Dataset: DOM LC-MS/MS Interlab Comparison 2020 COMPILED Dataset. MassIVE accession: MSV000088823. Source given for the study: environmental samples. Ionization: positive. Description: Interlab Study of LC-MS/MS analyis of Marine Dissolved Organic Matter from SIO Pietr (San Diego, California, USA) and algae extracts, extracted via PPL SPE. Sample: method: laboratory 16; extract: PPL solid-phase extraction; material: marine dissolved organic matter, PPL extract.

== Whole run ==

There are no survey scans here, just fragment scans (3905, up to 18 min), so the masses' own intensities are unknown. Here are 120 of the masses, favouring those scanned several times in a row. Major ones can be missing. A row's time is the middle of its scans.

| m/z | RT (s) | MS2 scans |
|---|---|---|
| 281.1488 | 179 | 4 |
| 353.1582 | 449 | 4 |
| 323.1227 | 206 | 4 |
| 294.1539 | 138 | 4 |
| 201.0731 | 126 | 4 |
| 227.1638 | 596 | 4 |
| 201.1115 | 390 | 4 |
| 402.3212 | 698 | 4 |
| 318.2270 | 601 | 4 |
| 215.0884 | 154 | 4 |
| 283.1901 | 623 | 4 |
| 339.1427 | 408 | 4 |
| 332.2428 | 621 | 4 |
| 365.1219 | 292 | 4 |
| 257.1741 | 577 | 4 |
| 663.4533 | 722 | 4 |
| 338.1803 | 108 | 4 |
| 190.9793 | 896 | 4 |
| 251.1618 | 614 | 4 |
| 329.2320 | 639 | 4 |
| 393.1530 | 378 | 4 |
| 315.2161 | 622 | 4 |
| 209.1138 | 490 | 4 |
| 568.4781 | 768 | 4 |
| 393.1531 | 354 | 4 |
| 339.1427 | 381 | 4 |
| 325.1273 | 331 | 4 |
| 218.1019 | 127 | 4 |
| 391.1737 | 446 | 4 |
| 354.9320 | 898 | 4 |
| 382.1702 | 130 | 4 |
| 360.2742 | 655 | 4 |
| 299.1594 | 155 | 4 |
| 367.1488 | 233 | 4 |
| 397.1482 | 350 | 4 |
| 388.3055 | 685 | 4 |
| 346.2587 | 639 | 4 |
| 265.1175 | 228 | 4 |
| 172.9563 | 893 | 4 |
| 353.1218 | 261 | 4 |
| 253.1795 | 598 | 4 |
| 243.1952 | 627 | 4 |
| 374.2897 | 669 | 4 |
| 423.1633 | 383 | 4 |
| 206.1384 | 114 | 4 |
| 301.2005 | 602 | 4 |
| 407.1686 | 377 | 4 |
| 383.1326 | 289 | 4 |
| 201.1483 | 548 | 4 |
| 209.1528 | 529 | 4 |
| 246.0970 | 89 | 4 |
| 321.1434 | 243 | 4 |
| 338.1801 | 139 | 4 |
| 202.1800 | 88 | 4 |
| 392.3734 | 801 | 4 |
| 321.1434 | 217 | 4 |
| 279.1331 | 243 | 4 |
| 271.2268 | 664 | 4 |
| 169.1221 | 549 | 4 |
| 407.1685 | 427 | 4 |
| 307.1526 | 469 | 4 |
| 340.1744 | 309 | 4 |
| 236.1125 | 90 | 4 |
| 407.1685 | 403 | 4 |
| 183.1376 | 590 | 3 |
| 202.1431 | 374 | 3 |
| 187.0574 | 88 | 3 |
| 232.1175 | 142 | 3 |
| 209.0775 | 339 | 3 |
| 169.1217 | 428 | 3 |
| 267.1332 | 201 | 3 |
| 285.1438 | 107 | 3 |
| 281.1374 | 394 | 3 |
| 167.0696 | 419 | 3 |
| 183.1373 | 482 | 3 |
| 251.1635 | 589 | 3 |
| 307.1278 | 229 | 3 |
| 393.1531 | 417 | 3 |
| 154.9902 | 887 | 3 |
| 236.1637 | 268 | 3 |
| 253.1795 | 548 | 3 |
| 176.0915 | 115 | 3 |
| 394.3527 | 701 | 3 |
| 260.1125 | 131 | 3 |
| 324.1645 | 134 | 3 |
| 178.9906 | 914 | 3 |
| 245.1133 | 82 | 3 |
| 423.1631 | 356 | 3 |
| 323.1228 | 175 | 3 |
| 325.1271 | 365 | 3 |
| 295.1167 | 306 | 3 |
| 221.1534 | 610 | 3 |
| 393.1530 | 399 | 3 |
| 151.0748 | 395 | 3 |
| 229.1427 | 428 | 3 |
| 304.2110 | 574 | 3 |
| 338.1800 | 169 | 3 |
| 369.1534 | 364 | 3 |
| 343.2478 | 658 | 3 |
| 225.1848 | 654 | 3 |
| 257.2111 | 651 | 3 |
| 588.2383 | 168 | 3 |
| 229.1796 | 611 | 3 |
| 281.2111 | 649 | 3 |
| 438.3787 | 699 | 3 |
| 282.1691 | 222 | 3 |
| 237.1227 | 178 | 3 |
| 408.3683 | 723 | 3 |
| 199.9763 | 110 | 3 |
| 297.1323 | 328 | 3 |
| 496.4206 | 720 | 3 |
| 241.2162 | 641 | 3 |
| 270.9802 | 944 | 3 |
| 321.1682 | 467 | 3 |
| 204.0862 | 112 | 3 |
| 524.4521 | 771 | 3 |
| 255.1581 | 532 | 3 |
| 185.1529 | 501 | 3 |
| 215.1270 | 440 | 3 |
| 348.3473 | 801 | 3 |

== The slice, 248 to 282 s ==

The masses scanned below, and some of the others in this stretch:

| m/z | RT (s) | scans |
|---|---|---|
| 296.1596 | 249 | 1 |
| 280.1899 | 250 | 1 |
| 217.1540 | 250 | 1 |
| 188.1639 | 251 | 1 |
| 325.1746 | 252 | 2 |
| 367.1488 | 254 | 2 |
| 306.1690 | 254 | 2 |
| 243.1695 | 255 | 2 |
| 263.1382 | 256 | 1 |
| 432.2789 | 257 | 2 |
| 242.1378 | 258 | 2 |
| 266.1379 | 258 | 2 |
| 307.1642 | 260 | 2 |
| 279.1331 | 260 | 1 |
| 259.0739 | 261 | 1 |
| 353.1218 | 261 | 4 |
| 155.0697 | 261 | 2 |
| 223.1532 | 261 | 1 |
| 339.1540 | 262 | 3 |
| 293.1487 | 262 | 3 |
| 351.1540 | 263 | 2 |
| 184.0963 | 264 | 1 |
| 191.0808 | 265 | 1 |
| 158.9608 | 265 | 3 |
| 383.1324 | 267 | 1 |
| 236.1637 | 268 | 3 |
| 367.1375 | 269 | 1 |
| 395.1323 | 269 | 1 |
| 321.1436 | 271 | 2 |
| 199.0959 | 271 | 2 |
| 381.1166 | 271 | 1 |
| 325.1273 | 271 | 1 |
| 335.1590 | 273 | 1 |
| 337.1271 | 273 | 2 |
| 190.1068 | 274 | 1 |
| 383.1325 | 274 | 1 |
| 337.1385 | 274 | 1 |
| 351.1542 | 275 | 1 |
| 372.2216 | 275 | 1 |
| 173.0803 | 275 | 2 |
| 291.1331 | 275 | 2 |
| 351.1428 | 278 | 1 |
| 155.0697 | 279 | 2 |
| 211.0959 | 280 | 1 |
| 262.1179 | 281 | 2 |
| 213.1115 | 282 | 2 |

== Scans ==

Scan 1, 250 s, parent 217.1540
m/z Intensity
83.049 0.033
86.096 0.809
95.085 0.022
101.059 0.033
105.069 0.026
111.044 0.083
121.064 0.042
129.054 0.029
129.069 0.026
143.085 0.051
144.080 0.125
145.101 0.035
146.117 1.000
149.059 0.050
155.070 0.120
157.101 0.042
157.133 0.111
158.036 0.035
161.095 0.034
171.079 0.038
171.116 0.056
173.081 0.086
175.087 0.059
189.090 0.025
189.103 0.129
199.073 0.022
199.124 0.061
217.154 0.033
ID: Losses from the precursor: C2H4O2 to 157.133. Best ion formula, uncertain: C10H21N2O3+. This spectrum alone may not be enough to confirm it.

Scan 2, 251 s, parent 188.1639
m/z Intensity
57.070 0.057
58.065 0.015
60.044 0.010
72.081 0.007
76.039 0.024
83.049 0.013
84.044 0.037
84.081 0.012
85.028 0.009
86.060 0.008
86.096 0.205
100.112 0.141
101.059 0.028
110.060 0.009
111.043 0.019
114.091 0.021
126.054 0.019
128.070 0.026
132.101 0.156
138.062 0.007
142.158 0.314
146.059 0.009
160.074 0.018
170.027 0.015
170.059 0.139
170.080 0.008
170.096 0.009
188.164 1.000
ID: Peaks explained: 142.158 C9H20N+, 132.101 C6H14NO2+, 100.112 C6H14N+, 86.096 C5H12N+, 84.044 C4H6NO+, 57.070 C4H9+. Ion C10H22NO2+, likely [M+H]+ of C10H21NO2; structure open.
Candidates for C10H21NO2 [M+H]+, with the chance of each:
- 0.32 2-(dibutylamino)acetic acid, CCCCN(CCCC)CC(=O)O
- 0.68 not listed

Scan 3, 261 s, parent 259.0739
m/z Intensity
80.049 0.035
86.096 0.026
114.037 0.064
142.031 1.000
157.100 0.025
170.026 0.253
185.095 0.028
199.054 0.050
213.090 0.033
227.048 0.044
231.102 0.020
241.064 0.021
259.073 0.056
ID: Assigned ions: 227.048 C9H11N2O3S+, 199.054 C8H11N2O2S+, 170.026 C7H8NO2S+, 142.031 C6H8NOS+, 114.037 C5H8NS+. Ion C10H15N2O4S+, likely [M+H]+ of C10H14N2O4S; structure open.

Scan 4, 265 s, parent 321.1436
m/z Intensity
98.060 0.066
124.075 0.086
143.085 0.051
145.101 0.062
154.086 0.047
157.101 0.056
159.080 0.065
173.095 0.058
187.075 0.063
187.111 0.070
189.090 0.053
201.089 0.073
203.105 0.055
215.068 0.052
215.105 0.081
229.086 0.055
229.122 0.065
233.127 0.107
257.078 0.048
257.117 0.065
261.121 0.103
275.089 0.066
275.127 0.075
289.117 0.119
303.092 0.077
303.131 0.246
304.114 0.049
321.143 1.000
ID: Losses from the precursor: CH4O to 289.117, C2H4O2 to 261.121. Fragment formulas: 289.117 C15H17N2O4+, 275.089 C15H15O5+, 233.127 C13H17N2O2+, 187.111 C13H15O+, 124.075 C7H10NO+, 98.060 C5H8NO+. Ion C16H21N2O5+, likely [M+H]+ of C16H20N2O5; structure open.
Candidates for C16H20N2O5 [M+H]+, with the chance of each:
- 0.18 CC1CCC2C(OC(=O)C23CCN=N3)C(C)(O)C12C=CC(=O)O2
- 0.17 CC1CCC2C(OC(=O)C23CCN=N3)C2(C)OC(=O)C=CC12O
- 0.65 not listed

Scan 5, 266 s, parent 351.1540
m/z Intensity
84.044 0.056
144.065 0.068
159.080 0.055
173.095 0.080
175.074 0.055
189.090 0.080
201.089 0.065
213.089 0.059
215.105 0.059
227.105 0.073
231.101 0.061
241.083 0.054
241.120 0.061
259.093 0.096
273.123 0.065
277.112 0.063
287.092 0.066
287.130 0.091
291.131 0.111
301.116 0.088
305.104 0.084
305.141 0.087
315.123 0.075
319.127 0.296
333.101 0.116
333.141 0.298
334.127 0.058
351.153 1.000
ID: Losses from the precursor: NH3 to 334.127, CH4O to 319.127. Assigned product ions: 319.127 C16H19N2O5+, 259.093 C10H15N2O6+. Ion formula C17H23N2O6+; adduct and structure open.

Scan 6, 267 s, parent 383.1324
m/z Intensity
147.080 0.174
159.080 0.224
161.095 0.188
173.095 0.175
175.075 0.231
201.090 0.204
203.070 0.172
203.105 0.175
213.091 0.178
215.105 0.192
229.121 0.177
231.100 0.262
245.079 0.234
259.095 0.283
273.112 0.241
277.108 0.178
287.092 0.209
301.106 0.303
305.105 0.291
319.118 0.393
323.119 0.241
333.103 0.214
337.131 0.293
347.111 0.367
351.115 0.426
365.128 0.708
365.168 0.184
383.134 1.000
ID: Losses from the precursor: 2 H2O to 347.111, CH2O2 + H2O to 319.118, C6H12O6 to 203.070. Formula: undetermined. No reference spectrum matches.

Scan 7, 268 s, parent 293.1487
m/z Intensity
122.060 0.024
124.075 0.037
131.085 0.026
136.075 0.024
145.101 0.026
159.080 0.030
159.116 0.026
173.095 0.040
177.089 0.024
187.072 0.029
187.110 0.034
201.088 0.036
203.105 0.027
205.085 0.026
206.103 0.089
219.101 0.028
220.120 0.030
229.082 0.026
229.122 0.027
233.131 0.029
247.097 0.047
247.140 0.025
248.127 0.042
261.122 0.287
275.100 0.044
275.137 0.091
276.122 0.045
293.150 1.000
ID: Losses from the precursor: NH3 to 276.122, H2O to 275.137, CH4O to 261.122, CH3NO to 248.127. Fragments: 275.137 C15H19N2O3+, 261.122 C14H17N2O3+. Ion C15H21N2O4+, likely [M+H]+ of C15H20N2O4; structure open.

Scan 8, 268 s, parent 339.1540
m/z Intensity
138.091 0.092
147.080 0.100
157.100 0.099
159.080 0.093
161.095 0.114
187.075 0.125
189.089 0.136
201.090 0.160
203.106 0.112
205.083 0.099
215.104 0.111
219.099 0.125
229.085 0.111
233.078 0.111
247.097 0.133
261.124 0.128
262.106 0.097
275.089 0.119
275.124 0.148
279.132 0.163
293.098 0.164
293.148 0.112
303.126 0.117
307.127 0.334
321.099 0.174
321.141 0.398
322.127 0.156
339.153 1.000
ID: Losses from the precursor: NH3 to 322.127, CH4O to 307.127, CH2O2 to 293.148, C2H4O2 to 279.132. Peaks explained: 307.127 C15H19N2O5+, 279.132 C14H19N2O4+, 201.090 C13H13O2+. Best ion formula, uncertain: C16H23N2O6+.

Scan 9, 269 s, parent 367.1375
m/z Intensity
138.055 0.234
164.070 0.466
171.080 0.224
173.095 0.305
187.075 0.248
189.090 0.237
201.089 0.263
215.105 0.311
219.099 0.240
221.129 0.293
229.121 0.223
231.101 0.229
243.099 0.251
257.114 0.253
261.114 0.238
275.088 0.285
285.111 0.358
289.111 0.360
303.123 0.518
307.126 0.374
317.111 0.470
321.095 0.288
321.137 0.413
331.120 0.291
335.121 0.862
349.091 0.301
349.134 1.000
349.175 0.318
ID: Losses from the precursor: C2H6O to 321.095, C6H12O6 to 187.075. Ion formula C18H23O8+; adduct and structure open. A better scan would help confirm this.

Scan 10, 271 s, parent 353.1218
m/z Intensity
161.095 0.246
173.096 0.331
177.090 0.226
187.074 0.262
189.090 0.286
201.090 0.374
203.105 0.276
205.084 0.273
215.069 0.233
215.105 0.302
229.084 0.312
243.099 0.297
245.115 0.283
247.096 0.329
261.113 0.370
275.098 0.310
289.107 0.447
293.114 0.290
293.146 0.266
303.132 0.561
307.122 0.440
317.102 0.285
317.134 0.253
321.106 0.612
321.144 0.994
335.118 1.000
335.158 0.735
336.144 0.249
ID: Losses from the precursor: 2 H2O to 317.102, CH2O2 + H2O to 289.107, C6H8O6 to 177.090. Fragments: 289.107 C16H17O5+, 261.113 C15H17O4+, 247.096 C14H15O4+, 229.084 C14H13O3+, 201.090 C13H13O2+, 173.096 C12H13O+. Best ion formula, uncertain: C17H21O8+.

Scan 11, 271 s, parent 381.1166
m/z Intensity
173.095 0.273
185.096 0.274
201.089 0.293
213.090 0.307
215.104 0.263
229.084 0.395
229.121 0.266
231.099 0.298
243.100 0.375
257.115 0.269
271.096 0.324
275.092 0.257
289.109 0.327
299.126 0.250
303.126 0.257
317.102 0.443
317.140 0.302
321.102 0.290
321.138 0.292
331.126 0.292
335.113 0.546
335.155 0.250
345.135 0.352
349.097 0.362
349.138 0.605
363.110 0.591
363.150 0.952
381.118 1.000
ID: Losses from the precursor: CH2O2 + H2O to 317.102. Formula: undetermined. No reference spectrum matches.

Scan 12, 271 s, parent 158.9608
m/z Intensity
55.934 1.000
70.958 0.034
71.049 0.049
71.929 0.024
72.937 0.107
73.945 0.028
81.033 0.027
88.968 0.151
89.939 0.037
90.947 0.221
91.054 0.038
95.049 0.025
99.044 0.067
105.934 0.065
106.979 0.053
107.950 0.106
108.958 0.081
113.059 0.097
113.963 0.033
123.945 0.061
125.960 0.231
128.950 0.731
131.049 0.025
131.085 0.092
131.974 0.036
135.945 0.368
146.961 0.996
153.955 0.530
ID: Likely inorganic or metal-containing ion.

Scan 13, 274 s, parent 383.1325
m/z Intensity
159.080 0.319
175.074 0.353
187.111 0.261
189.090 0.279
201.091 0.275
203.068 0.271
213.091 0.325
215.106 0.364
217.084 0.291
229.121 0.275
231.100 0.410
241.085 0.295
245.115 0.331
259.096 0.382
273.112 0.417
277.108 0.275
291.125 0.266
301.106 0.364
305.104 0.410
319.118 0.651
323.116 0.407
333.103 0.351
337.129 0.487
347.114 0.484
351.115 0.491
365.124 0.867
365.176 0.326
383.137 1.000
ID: Losses from the precursor: CH2O2 + H2O to 319.118, C6H12O6 to 203.068. Formula: undetermined. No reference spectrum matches.

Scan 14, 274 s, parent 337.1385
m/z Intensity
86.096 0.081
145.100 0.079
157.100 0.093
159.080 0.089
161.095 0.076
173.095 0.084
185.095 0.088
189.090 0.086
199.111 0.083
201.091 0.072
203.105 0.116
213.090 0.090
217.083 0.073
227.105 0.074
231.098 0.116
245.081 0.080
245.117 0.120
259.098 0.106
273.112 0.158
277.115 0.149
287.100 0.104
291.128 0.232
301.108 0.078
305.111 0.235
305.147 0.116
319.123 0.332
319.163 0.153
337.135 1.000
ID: Losses from the precursor: CH4O to 305.111. Fragments with one fitting formula: 157.100 C12H13+, 86.096 C5H12N+. Formula: undetermined. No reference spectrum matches.

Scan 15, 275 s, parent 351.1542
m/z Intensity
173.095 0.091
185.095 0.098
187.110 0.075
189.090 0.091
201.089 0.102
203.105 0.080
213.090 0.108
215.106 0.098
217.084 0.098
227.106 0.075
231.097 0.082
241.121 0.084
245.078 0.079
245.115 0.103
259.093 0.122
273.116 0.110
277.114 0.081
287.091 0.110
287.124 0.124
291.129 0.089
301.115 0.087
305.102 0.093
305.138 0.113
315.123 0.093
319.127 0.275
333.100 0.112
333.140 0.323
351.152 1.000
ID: Losses from the precursor: CH4O to 319.127. Ion formula C17H23N2O6+; adduct and structure open. A better scan would help confirm this.

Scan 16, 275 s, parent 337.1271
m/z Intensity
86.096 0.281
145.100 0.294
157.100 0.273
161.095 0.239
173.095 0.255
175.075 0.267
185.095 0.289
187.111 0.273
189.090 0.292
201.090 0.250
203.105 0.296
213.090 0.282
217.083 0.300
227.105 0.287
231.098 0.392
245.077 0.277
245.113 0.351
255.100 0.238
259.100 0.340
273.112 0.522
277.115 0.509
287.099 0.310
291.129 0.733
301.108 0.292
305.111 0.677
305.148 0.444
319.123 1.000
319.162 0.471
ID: Losses from the precursor: CH2O2 + H2O to 273.112, C6H10O5 to 175.075, C6H8O6 to 161.095. Fragments with one fitting formula: 145.100 C11H13+, 86.096 C5H12N+. Formula: undetermined. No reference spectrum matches.

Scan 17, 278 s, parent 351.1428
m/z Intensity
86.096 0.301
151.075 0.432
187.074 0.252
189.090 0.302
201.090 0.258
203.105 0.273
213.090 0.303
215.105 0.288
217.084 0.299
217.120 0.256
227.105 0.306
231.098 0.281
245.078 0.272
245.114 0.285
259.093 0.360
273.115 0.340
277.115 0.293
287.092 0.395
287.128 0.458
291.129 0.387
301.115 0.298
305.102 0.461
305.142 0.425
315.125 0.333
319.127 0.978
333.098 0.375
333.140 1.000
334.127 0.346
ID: Losses from the precursor: C2H6O to 305.102, CH2O2 + H2O to 287.128, C6H10O5 to 189.090. Fragments with one fitting formula: 86.096 C5H12N+. Formula: undetermined. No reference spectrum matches.

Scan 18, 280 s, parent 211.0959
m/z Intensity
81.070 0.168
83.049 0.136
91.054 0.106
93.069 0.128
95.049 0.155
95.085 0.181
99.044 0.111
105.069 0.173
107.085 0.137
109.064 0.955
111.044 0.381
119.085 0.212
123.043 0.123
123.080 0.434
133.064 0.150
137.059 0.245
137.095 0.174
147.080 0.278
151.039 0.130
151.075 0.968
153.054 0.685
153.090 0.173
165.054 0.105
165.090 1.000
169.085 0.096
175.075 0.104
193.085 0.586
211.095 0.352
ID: Fragments: 165.090 C10H13O2+, 151.075 C9H11O2+. Level 3: related to the [M+H-H2O]+ ion of artemisinin, CC1CCC2C(C)C(=O)OC3OC4(C)CCC1C32OO4, with -C4H6 (-54.0470 Da). That gives C11H15O4+. Treat the relationship as a lead only.

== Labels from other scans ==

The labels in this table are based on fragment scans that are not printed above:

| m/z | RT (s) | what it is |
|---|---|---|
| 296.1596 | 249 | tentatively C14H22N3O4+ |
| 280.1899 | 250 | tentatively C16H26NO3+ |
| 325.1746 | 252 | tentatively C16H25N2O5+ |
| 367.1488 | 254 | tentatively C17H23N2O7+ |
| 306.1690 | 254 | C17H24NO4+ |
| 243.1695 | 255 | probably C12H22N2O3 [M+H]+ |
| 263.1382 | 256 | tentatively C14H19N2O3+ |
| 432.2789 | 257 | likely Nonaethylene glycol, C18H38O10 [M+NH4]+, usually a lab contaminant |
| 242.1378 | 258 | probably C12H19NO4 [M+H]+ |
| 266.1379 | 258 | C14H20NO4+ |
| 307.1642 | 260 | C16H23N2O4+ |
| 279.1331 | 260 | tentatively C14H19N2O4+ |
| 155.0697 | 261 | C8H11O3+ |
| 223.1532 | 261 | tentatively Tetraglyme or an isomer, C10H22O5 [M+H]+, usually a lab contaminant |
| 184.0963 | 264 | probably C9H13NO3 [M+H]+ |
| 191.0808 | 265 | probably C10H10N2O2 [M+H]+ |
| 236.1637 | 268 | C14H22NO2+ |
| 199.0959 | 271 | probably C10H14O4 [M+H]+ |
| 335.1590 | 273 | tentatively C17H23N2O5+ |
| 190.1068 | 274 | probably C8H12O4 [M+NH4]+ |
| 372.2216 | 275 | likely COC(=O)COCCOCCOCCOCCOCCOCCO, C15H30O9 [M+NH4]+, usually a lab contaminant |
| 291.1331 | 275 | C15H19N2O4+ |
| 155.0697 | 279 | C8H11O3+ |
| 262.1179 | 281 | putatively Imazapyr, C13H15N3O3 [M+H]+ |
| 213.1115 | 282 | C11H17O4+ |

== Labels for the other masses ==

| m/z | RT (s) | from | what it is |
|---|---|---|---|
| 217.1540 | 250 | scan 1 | tentatively C10H21N2O3+ |
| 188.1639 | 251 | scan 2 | probably C10H21NO2 [M+H]+ |
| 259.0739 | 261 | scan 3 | probably C10H14N2O4S [M+H]+ |
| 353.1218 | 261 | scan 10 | tentatively C17H21O8+ |
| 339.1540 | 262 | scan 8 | tentatively C16H23N2O6+ |
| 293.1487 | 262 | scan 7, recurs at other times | probably C15H20N2O4 [M+H]+ (perhaps background, or a peak's tail) |
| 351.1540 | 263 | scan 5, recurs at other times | C17H23N2O6+ (perhaps background, or a peak's tail) |
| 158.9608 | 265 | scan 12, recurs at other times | probably an inorganic or metal-containing ion (perhaps background, or a peak's tail) |
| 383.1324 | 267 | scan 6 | unassigned |
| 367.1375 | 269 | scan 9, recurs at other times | probably C18H23O8+ (perhaps background, or a peak's tail) |
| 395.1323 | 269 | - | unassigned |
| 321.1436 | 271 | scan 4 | probably C16H20N2O5 [M+H]+ |
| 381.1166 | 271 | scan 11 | unassigned |
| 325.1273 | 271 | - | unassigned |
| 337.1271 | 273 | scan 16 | unassigned |
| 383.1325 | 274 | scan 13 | unassigned |
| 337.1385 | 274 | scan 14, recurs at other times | unassigned (perhaps background, or a peak's tail) |
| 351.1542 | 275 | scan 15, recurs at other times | probably C17H23N2O6+ (perhaps background, or a peak's tail) |
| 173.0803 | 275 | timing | probably [M+H]+ of the molecule that gives 190.1068 (C8H12O4) |
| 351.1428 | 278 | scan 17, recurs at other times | unassigned (perhaps background, or a peak's tail) |
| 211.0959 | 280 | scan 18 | C11H15O4+ |

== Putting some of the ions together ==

- At 274 s, 2 masses probably come from one molecule, C8H12O4: 190.1068 [M+NH4]+ and 173.0803 [M+H]+.